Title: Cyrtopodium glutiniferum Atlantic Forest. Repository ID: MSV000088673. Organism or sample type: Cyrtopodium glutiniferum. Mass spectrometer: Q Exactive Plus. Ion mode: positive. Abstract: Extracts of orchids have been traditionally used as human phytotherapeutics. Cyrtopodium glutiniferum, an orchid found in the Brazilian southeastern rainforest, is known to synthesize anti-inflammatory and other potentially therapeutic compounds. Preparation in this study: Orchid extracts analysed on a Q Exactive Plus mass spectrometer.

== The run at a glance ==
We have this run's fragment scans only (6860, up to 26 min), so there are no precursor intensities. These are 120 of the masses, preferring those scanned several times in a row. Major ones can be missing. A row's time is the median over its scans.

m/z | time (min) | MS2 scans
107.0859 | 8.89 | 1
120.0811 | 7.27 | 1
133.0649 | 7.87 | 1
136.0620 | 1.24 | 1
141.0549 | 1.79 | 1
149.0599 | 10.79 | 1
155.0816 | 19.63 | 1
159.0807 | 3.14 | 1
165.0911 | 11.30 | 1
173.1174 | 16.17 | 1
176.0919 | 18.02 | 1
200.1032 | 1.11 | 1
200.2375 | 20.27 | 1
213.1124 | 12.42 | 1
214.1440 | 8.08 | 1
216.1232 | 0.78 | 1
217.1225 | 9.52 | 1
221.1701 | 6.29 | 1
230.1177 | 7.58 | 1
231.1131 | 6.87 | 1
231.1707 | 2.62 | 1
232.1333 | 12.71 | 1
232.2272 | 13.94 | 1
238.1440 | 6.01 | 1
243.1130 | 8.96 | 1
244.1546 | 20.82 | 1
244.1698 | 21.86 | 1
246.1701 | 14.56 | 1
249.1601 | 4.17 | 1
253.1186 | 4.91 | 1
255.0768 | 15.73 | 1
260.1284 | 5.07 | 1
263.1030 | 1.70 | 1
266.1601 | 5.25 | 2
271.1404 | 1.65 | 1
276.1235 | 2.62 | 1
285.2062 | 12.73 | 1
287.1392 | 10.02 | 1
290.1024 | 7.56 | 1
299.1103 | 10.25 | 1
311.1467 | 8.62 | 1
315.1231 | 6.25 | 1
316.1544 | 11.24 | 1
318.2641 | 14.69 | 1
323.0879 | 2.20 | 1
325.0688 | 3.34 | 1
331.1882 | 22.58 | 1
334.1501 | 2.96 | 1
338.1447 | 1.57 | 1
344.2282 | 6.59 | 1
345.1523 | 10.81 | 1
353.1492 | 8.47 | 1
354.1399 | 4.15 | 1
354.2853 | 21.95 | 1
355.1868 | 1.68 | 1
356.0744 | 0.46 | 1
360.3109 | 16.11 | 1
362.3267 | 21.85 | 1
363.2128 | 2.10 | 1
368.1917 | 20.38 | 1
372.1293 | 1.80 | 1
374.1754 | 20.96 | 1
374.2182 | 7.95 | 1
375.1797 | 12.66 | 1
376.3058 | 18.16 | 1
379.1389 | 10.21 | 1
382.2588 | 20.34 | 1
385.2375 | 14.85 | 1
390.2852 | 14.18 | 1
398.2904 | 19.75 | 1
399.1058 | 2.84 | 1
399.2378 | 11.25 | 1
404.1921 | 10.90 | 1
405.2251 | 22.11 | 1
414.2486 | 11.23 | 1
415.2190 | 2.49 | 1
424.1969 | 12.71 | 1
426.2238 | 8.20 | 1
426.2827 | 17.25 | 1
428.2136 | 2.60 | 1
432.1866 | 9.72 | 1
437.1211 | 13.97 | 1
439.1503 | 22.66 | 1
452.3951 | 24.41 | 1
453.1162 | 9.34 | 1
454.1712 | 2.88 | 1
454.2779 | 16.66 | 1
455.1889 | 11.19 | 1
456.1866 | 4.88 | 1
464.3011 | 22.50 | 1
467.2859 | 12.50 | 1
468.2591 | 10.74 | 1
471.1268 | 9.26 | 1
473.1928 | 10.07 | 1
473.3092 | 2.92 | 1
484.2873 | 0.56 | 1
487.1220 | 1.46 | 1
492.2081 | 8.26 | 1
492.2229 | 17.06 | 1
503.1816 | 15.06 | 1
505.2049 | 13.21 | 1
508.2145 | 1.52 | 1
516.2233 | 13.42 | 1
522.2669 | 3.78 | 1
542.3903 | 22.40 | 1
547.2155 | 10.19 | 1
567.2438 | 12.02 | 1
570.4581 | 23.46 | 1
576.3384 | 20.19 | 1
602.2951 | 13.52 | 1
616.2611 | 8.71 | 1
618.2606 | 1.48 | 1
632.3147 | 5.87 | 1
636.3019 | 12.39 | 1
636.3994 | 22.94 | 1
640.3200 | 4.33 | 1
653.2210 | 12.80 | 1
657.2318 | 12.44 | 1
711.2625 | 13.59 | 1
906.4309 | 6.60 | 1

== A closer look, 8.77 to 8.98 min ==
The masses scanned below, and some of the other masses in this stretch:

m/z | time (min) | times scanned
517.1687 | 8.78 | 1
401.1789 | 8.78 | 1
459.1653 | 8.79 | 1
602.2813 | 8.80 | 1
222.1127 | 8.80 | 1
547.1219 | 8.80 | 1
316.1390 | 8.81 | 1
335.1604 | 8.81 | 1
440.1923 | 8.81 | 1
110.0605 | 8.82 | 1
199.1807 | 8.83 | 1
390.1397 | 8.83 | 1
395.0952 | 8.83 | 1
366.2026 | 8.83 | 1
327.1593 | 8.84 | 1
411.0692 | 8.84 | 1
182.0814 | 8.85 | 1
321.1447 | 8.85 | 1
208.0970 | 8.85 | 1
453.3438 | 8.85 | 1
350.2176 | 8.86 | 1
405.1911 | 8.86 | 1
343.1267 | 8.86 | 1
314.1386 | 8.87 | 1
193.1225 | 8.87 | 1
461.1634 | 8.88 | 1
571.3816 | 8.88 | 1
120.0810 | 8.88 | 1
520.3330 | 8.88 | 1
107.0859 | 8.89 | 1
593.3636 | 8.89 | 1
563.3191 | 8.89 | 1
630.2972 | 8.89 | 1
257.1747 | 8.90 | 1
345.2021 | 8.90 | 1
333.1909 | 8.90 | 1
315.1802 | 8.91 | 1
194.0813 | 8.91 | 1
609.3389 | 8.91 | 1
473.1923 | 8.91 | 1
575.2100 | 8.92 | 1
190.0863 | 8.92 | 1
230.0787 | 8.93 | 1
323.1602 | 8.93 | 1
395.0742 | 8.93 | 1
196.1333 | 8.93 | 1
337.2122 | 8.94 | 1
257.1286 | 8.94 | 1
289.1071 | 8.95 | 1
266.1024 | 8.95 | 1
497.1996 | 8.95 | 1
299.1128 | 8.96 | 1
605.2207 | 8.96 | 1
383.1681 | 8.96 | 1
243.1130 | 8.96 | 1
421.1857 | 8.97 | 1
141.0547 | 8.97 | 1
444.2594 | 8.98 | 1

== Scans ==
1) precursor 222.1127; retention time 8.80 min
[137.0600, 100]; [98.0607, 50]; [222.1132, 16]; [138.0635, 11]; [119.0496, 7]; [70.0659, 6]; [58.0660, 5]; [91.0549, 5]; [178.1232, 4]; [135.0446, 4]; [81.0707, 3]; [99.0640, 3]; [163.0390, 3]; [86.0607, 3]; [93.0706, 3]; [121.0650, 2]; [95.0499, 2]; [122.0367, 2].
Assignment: C12H16NO3+; most likely C12H15NO3 as [M+H]+. No structure assigned.
Assigned peaks:
  58.0660 C3H8N+
  70.0659 C4H8N+
  91.0549 C7H7+
  98.0607 C5H8NO+
  119.0496 C8H7O+
  137.0600 C8H9O2+
  178.1232 C11H16NO+
  222.1132 C12H16NO3+ precursor

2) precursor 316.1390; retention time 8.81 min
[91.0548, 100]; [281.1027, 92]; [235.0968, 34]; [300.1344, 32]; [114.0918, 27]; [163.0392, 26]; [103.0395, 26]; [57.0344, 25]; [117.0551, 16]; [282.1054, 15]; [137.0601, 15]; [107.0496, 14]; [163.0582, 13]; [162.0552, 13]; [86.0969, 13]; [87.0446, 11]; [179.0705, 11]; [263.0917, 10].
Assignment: The ion is C14H22NO7+.
Assigned peaks:
  57.0344 C3H5O+
  87.0446 C4H7O2+
  91.0548 C7H7+
  103.0395 C4H7O3+
  107.0496 C7H7O+
  117.0551 C5H9O3+
  137.0601 C8H9O2+
  162.0552 C9H8NO2+
  163.0392 C9H7O3+
  179.0705 C10H11O3+
  235.0968 C13H15O4+
  263.0917 C14H15O5+
  281.1027 C14H17O6+

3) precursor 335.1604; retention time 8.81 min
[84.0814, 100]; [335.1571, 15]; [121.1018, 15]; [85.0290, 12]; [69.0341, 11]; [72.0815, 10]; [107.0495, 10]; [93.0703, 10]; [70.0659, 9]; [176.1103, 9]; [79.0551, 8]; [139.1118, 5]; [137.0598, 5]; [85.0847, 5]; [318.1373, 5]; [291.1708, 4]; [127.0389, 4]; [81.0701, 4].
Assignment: Ion formula probably C17H23N2O5+. This ion alone may not settle the call.
Assigned peaks:
  69.0341 C4H5O+
  70.0659 C4H8N+
  72.0815 C4H10N+
  79.0551 C6H7+
  84.0814 C5H10N+
  85.0290 C4H5O2+
  93.0703 C7H9+
  107.0495 C7H7O+
  121.1018 C9H13+
  137.0598 C8H9O2+
  139.1118 C9H15O+
  291.1708 C16H23N2O3+

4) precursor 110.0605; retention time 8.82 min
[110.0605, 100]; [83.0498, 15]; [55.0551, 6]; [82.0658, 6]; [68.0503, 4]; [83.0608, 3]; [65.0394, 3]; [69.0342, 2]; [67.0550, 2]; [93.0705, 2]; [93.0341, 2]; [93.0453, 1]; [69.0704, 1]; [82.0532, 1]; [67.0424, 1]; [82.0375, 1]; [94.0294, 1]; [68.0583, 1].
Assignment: The ion is C6H8NO+.
Assigned peaks:
  55.0551 C4H7+
  65.0394 C5H5+
  67.0550 C5H7+
  68.0503 C4H6N+
  69.0342 C4H5O+
  82.0658 C5H8N+
  83.0498 C5H7O+
  93.0341 C6H5O+
  94.0294 C5H4NO+
  110.0605 C6H8NO+ precursor

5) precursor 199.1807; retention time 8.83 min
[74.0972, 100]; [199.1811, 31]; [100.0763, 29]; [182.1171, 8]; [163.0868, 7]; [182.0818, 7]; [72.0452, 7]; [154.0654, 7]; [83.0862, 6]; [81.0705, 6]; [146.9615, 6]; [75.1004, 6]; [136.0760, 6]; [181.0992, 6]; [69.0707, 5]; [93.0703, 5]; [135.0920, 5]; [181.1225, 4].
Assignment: C11H23N2O+; most likely C11H22N2O as [M+H]+. No structure assigned.
Candidates for C11H22N2O [M+H]+, with the chance of each:
  0.16 3-cyclohexyl-1,1-diethylurea, CCN(CC)C(=O)NC1CCCCC1
  0.05 3-(cyclopentylmethyl)-1,1-diethylurea, CCN(CC)C(=O)NCC1CCCC1
  0.79 something else
Assigned peaks:
  69.0707 C5H9+
  72.0452 C3H6NO+
  74.0972 C4H12N+
  81.0705 C6H9+
  83.0862 C6H11+
  93.0703 C7H9+
  100.0763 C5H10NO+
  199.1811 C11H23N2O+ precursor

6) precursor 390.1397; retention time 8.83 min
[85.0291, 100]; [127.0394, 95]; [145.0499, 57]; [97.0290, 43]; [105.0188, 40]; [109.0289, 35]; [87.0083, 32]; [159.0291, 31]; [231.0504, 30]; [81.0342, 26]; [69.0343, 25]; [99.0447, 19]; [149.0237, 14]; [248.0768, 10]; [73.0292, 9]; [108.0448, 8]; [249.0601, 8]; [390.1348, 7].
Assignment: Level 3: related to the [M+NH4]+ ion of a known compound, Cc1cc(OC2OC(COC(=O)CC(=O)O)C(O)C(O)C2O)c(C(C)C)cc1O, with -C3H6 (-42.0470 Da). 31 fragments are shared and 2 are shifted. Likely C16H20O10, observed as [M+NH4]+.
Assigned peaks:
  69.0343 C4H5O+
  73.0292 C3H5O2+
  81.0342 C5H5O+
  85.0291 C4H5O2+
  87.0083 C3H3O3+
  97.0290 C5H5O2+
  99.0447 C5H7O2+
  105.0188 C3H5O4+
  108.0448 C6H6NO+
  109.0289 C6H5O2+
  127.0394 C6H7O3+
  145.0499 C6H9O4+
  159.0291 C6H7O5+
  231.0504 C9H11O7+

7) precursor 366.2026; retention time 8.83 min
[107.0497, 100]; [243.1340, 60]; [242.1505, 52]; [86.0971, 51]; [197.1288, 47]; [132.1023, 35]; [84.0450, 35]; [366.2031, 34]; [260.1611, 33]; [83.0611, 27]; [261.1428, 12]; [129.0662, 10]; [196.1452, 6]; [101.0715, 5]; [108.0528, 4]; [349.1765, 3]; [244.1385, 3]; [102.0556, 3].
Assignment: C18H28N3O5+; most likely C18H27N3O5 as [M+H]+. No structure assigned. Likely class: Carboxylic acids and derivatives.
Assigned peaks:
  83.0611 C4H7N2+
  84.0450 C4H6NO+
  86.0971 C5H12N+
  101.0715 C4H9N2O+
  107.0497 C7H7O+
  129.0662 C5H9N2O2+
  132.1023 C6H14NO2+
  196.1452 C10H18N3O+
  197.1288 C10H17N2O2+
  242.1505 C11H20N3O3+
  243.1340 C11H19N2O4+
  260.1611 C11H22N3O4+
  366.2031 C18H28N3O5+ precursor

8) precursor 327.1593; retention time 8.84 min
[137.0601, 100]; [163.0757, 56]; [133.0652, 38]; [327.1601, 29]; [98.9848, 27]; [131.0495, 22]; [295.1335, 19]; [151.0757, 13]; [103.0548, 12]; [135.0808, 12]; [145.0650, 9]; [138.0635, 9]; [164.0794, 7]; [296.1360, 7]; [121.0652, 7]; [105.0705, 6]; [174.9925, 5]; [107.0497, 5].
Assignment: The ion is C20H23O4+.
Assigned peaks:
  103.0548 C8H7+
  105.0705 C8H9+
  107.0497 C7H7O+
  121.0652 C8H9O+
  131.0495 C9H7O+
  133.0652 C9H9O+
  135.0808 C9H11O+
  137.0601 C8H9O2+
  145.0650 C10H9O+
  151.0757 C9H11O2+
  163.0757 C10H11O2+
  295.1335 C19H19O3+
  327.1601 C20H23O4+ precursor

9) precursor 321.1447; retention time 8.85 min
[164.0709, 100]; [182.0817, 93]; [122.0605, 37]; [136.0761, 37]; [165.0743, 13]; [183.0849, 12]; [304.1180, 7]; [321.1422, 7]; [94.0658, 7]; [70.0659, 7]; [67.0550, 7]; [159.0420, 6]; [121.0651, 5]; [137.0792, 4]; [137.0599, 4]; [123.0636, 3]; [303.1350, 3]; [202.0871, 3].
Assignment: The ion is C16H21N2O5+.
Assigned peaks:
  67.0550 C5H7+
  70.0659 C4H8N+
  94.0658 C6H8N+
  121.0651 C8H9O+
  122.0605 C7H8NO+
  136.0761 C8H10NO+
  137.0599 C8H9O2+
  164.0709 C9H10NO2+
  182.0817 C9H12NO3+
  321.1422 C16H21N2O5+ precursor

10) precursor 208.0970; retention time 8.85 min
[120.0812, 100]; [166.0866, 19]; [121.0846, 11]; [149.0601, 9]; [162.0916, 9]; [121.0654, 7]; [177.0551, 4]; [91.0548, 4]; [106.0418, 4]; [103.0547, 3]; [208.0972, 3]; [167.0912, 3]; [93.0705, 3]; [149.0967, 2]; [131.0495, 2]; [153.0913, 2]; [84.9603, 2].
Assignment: Tentative: N-acetylphenylalanine (C11H13NO3, [M+H]+), c1ccccc1CC(NC(C)=O)C(=O)O, or a close isomer. (Organic acids and derivatives / Carboxylic acids and derivatives).
Assigned peaks:
  103.0547 C8H7+
  120.0812 C8H10N+
  131.0495 C9H7O+
  149.0601 C9H9O2+
  162.0916 C10H12NO+
  166.0866 C9H12NO2+
  208.0972 C11H14NO3+ precursor

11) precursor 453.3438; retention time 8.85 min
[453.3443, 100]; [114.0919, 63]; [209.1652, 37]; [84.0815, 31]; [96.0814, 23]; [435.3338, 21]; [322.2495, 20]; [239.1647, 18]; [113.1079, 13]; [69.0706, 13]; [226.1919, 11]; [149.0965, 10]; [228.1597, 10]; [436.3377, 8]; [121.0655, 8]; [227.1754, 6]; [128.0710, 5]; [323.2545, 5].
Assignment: The ion is C24H45N4O4+.
Assigned peaks:
  69.0706 C5H9+
  84.0815 C5H10N+
  96.0814 C6H10N+
  113.1079 C6H13N2+
  114.0919 C6H12NO+
  121.0655 C8H9O+
  128.0710 C6H10NO2+
  149.0965 C10H13O+
  209.1652 C12H21N2O+
  226.1919 C12H24N3O+
  227.1754 C12H23N2O2+
  228.1597 C12H22NO3+
  239.1647 C14H23O3+
  322.2495 C18H32N3O2+
  435.3338 C24H43N4O3+
  453.3443 C24H45N4O4+ precursor

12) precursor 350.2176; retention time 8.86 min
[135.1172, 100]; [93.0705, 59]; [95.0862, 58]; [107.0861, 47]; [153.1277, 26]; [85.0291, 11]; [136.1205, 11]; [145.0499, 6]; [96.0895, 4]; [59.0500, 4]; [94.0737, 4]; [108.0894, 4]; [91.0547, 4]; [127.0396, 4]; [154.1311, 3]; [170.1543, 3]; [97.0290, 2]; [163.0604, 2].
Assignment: C16H32NO7+; most likely C16H28O7 as [M+NH4]+. No structure assigned. Likely class: Prenol lipids.
Candidates for C16H28O7 [M+NH4]+, with the chance of each:
  0.05 CC(C)C1(OC2OC(CO)C(O)C(O)C2O)CC=C(CO)CC1
  0.05 CC(C)=CCC(O)C(C)=CCOC1OC(CO)C(O)C(O)C1O
  0.90 something else
Assigned peaks:
  59.0500 C3H7O+
  85.0291 C4H5O2+
  91.0547 C7H7+
  93.0705 C7H9+
  95.0862 C7H11+
  107.0861 C8H11+
  135.1172 C10H15+
  145.0499 C6H9O4+
  153.1277 C10H17O+

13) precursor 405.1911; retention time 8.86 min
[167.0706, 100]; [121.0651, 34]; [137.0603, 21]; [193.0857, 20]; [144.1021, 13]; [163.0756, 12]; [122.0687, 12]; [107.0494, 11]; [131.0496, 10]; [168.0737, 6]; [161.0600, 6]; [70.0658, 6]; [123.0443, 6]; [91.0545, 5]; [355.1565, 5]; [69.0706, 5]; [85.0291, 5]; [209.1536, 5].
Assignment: C22H29O7+; most likely C22H28O7 as [M+H]+. No structure assigned.
Candidates for C22H28O7 [M+H]+, with the chance of each:
  0.24 COc1cc(CCC(=O)CC(O)CCc2cc(OC)c(O)c(OC)c2)ccc1O
  0.06 COc1cc(CCC2CC(O)CC(c3cc(OC)c(O)c(OC)c3)O2)ccc1O
  0.04 COCC=Cc1ccc(OC(CO)C(OC)c2ccc(O)c(OC)c2)c(OC)c1
  0.66 something else
Assigned peaks:
  69.0706 C5H9+
  85.0291 C4H5O2+
  91.0545 C7H7+
  107.0494 C7H7O+
  121.0651 C8H9O+
  123.0443 C7H7O2+
  131.0496 C9H7O+
  137.0603 C8H9O2+
  161.0600 C10H9O2+
  163.0756 C10H11O2+
  167.0706 C9H11O3+
  209.1536 C13H21O2+
  355.1565 C21H23O5+

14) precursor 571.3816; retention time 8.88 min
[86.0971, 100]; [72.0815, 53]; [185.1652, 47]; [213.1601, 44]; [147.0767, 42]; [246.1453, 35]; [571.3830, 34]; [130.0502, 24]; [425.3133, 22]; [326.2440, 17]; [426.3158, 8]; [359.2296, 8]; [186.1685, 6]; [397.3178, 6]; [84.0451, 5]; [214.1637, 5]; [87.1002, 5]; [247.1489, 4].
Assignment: C27H51N6O7+; most likely C27H50N6O7 as [M+H]+. No structure assigned.
Assigned peaks:
  72.0815 C4H10N+
  84.0451 C4H6NO+
  86.0971 C5H12N+
  130.0502 C5H8NO3+
  147.0767 C5H11N2O3+
  185.1652 C10H21N2O+
  213.1601 C11H21N2O2+
  246.1453 C10H20N3O4+
  326.2440 C15H30N6O2+•
  359.2296 C16H31N4O5+
  397.3178 C21H41N4O3+
  425.3133 C22H41N4O4+
  571.3830 C27H51N6O7+ precursor

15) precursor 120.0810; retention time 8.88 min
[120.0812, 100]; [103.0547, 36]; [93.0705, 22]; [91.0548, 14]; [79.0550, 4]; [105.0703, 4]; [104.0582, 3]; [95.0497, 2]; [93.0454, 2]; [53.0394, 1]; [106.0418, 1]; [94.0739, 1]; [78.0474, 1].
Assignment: The ion is C8H10N+. May be an in-source fragment.
Assigned peaks:
  79.0550 C6H7+
  91.0548 C7H7+
  93.0705 C7H9+
  103.0547 C8H7+
  120.0812 C8H10N+ precursor

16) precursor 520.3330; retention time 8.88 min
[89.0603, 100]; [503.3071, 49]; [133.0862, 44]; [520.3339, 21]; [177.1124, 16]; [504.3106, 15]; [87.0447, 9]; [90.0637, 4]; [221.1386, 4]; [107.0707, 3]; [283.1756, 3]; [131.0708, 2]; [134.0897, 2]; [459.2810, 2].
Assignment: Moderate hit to undecaethylene glycol, OCCOCCOCCOCCOCCOCCOCCOCCOCCOCCOCCO; C22H46O12 as [M+NH4]+. The formula is firmer than the structure. Class: Organooxygen compounds.
Assigned peaks:
  87.0447 C4H7O2+
  89.0603 C4H9O2+
  131.0708 C6H11O3+
  133.0862 C6H13O3+
  177.1124 C8H17O4+
  221.1386 C10H21O5+
  503.3071 C22H47O12+
  520.3339 C22H50NO12+ precursor

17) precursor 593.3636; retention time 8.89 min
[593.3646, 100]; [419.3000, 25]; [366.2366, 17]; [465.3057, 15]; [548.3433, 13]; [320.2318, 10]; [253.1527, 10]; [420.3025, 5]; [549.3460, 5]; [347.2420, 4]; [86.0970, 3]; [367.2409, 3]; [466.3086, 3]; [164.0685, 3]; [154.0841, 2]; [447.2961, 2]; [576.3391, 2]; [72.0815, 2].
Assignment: Comes out with scan 14, and the two masses fit one molecule, C27H50N6O7, as [M+H]+ there and [M+Na]+ here. So this ion is probably C27H50N6NaO7+.
Assigned peaks:
  72.0815 C4H10N+
  86.0970 C5H12N+
  154.0841 C6H13NNaO2+
  164.0685 C7H11NNaO2+
  320.2318 C16H31N3NaO2+
  347.2420 C14H31N6O4+
  366.2366 C14H32N5O6+
  447.2961 C22H40N4NaO4+
  548.3433 C26H47N5NaO6+
  576.3391 C27H47N5NaO7+
  593.3646 C27H50N6NaO7+ precursor

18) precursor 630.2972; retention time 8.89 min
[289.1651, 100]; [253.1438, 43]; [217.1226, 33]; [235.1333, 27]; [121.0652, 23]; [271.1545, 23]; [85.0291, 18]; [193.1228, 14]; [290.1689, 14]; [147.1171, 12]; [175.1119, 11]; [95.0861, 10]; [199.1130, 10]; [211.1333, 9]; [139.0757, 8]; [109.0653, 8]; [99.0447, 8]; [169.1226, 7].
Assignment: C26H48NO16+; most likely C26H44O16 as [M+NH4]+. No structure assigned.
Candidates for C26H44O16 [M+NH4]+, with the chance of each:
  0.17 CC(CC=CCC(C)C(CC(=O)O)OC1OC(CO)C(O)C(O)C1O)C(CC(=O)O)OC1OC(CO)C(O)C(O)C1O
  0.83 something else
Assigned peaks:
  85.0291 C4H5O2+
  95.0861 C7H11+
  99.0447 C5H7O2+
  109.0653 C7H9O+
  121.0652 C8H9O+
  139.0757 C8H11O2+
  147.1171 C11H15+
  169.1226 C10H17O2+
  175.1119 C12H15O+
  193.1228 C12H17O2+
  199.1130 C14H15O+
  211.1333 C12H19O3+
  217.1226 C14H17O2+
  235.1333 C14H19O3+
  253.1438 C14H21O4+
  271.1545 C14H23O5+
  289.1651 C14H25O6+

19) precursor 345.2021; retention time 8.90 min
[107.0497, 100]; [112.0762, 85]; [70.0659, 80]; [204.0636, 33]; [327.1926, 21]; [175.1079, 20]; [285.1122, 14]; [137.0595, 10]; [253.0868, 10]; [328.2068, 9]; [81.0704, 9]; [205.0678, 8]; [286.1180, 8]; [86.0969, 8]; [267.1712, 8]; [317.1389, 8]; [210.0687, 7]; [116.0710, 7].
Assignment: C16H29N2O6+; most likely C16H28N2O6 as [M+H]+. No structure assigned.
Candidates for C16H28N2O6 [M+H]+, with the chance of each:
  0.07 CC(=O)NCCCC(NC(=O)CCCCCCCC(=O)O)C(=O)O (in silico)
  0.03 CC(=O)NC(CCCNC(=O)CCCCCCCC(=O)O)C(=O)O (in silico)
  0.90 something else
Assigned peaks:
  70.0659 C4H8N+
  81.0704 C6H9+
  86.0969 C5H12N+
  107.0497 C7H7O+
  112.0762 C6H10NO+
  116.0710 C5H10NO2+
  137.0595 C8H9O2+
  175.1079 C7H15N2O3+
  267.1712 C14H23N2O3+
  327.1926 C16H27N2O5+

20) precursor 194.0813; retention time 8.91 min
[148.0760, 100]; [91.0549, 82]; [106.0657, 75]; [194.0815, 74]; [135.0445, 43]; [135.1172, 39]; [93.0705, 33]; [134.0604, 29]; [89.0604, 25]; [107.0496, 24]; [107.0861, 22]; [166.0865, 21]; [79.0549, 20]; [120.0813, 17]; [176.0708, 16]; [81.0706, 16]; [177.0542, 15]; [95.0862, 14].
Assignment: C10H12NO3+; most likely C10H11NO3 as [M+H]+. No structure assigned.
Assigned peaks:
  79.0549 C6H7+
  81.0706 C6H9+
  89.0604 C4H9O2+
  91.0549 C7H7+
  93.0705 C7H9+
  95.0862 C7H11+
  106.0657 C7H8N+
  107.0496 C7H7O+
  107.0861 C8H11+
  120.0813 C8H10N+
  134.0604 C8H8NO+
  135.0445 C8H7O2+
  148.0760 C9H10NO+
  166.0865 C9H12NO2+
  176.0708 C10H10NO2+
  194.0815 C10H12NO3+ precursor

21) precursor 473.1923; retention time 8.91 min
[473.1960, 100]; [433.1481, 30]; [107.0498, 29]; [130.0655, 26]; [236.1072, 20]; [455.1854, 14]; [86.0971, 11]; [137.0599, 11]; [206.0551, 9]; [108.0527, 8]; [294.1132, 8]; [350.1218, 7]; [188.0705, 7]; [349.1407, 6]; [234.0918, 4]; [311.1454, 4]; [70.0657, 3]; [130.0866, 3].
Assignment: Low-mass fragments fit 130.0866 C6H12NO2+, 130.0655 C9H8N+, 107.0498 C7H7O+, 86.0971 C5H12N+, 70.0657 C4H8N+. Commonly read as 130.0655 (indole methylene), 86.0971 (leucine or isoleucine immonium), though other structures fit.

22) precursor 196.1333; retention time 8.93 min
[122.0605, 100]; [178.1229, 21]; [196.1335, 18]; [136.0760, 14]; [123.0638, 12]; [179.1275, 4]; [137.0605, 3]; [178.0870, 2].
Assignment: The ion is C11H18NO2+.
Assigned peaks:
  122.0605 C7H8NO+
  136.0760 C8H10NO+
  178.1229 C11H16NO+
  196.1335 C11H18NO2+ precursor

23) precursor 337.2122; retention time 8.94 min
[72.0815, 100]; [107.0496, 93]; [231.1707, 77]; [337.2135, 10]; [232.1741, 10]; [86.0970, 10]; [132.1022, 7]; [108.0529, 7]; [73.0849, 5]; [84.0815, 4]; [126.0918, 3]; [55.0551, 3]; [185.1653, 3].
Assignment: C18H29N2O4+; most likely C18H28N2O4 as [M+H]+. No structure assigned.
Assigned peaks:
  72.0815 C4H10N+
  84.0815 C5H10N+
  86.0970 C5H12N+
  107.0496 C7H7O+
  132.1022 C6H14NO2+
  231.1707 C11H23N2O3+
  337.2135 C18H29N2O4+ precursor

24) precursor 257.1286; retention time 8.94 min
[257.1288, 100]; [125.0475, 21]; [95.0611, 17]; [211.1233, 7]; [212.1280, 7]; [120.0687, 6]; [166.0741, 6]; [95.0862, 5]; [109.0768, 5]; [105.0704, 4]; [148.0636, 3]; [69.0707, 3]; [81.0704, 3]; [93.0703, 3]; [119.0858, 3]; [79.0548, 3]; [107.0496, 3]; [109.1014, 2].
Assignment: The ion is C15H17N2O2+.
Assigned peaks:
  69.0707 C5H9+
  79.0548 C6H7+
  81.0704 C6H9+
  93.0703 C7H9+
  95.0611 C5H7N2+
  95.0862 C7H11+
  105.0704 C8H9+
  107.0496 C7H7O+
  109.0768 C6H9N2+
  109.1014 C8H13+
  119.0858 C9H11+
  120.0687 C7H8N2+•
  125.0475 C6H7NO2+•
  148.0636 C8H8N2O+•
  166.0741 C8H10N2O2+•
  211.1233 C14H15N2+
  257.1288 C15H17N2O2+ precursor

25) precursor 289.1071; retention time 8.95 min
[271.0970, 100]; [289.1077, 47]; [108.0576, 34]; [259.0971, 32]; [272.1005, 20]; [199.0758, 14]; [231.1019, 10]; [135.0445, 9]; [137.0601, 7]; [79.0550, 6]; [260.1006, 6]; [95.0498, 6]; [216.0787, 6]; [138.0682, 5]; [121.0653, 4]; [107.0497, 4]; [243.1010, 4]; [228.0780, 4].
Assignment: C16H17O5+; most likely C16H16O5 as [M+H]+. No structure assigned.
Assigned peaks:
  79.0550 C6H7+
  95.0498 C6H7O+
  108.0576 C7H8O+•
  121.0653 C8H9O+
  135.0445 C8H7O2+
  137.0601 C8H9O2+
  199.0758 C13H11O2+
  231.1019 C14H15O3+
  259.0971 C15H15O4+
  271.0970 C16H15O4+
  289.1077 C16H17O5+ precursor

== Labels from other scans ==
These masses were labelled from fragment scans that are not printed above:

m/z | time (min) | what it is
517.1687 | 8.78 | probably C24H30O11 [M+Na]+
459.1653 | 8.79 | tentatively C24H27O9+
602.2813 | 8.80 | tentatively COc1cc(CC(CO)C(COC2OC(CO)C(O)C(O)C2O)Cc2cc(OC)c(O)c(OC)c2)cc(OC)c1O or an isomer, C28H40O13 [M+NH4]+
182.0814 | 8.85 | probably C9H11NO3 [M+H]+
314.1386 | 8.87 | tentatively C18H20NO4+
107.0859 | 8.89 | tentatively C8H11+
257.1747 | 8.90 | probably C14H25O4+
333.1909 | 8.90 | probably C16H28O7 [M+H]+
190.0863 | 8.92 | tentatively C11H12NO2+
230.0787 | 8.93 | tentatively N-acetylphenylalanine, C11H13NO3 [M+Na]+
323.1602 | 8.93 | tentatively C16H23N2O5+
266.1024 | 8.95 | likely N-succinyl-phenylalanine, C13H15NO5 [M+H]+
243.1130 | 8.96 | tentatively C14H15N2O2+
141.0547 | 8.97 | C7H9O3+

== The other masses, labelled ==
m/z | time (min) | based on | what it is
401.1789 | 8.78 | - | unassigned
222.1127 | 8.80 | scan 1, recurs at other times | probably C12H15NO3 [M+H]+ (perhaps background, or a peak's tail)
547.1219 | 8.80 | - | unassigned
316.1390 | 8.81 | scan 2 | C14H22NO7+
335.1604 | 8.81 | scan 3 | tentatively C17H23N2O5+
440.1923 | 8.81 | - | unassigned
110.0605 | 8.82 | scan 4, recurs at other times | C6H8NO+ (perhaps background, or a peak's tail)
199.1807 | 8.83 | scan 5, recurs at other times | probably C11H22N2O [M+H]+ (perhaps background, or a peak's tail)
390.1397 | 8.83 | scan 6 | probably C16H20O10 [M+NH4]+
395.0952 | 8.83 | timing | probably [M+Na]+ of the molecule that gives 390.1397 (C16H20O10)
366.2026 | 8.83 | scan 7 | probably C18H27N3O5 [M+H]+
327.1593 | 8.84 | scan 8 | C20H23O4+
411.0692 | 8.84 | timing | probably [M+K]+ of the molecule that gives 390.1397 (C16H20O10)
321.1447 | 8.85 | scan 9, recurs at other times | C16H21N2O5+ (perhaps background, or a peak's tail)
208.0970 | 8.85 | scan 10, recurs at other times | tentatively N-acetylphenylalanine or an isomer, C11H13NO3 [M+H]+ (perhaps background, or a peak's tail)
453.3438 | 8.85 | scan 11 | C24H45N4O4+
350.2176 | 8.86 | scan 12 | probably C16H28O7 [M+NH4]+
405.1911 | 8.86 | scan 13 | probably C22H28O7 [M+H]+
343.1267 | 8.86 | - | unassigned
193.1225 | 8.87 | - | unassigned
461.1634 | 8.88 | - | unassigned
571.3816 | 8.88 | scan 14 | probably C27H50N6O7 [M+H]+
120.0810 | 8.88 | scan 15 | C8H10N+
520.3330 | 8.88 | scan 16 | tentatively undecaethylene glycol or an isomer, C22H46O12 [M+NH4]+, usually a lab contaminant
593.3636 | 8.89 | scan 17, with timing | probably [M+Na]+ of the molecule that gives 571.3816 (C27H50N6O7)
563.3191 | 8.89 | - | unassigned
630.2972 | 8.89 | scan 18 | probably C26H44O16 [M+NH4]+
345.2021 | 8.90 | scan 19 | probably C16H28N2O6 [M+H]+
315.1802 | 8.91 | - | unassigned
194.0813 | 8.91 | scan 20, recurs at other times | probably C10H11NO3 [M+H]+ (perhaps background, or a peak's tail)
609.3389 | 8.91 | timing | probably [M+K]+ of the molecule that gives 571.3816 (C27H50N6O7)
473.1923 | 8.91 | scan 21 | unassigned
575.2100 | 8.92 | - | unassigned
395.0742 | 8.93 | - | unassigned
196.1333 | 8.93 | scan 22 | C11H18NO2+
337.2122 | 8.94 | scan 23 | probably C18H28N2O4 [M+H]+
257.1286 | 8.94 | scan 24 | C15H17N2O2+
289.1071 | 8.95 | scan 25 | probably C16H16O5 [M+H]+
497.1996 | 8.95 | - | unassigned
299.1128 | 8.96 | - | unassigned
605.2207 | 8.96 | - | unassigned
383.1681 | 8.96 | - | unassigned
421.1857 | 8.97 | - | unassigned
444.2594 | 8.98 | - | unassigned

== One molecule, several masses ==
- At 8.83 min, 3 masses probably come from one molecule, C16H20O10: 390.1397 [M+NH4]+, 395.0952 [M+Na]+ and 411.0692 [M+K]+.
- At 8.88 min, 3 masses probably come from one molecule, C27H50N6O7: 571.3816 [M+H]+, 593.3636 [M+Na]+ and 609.3389 [M+K]+.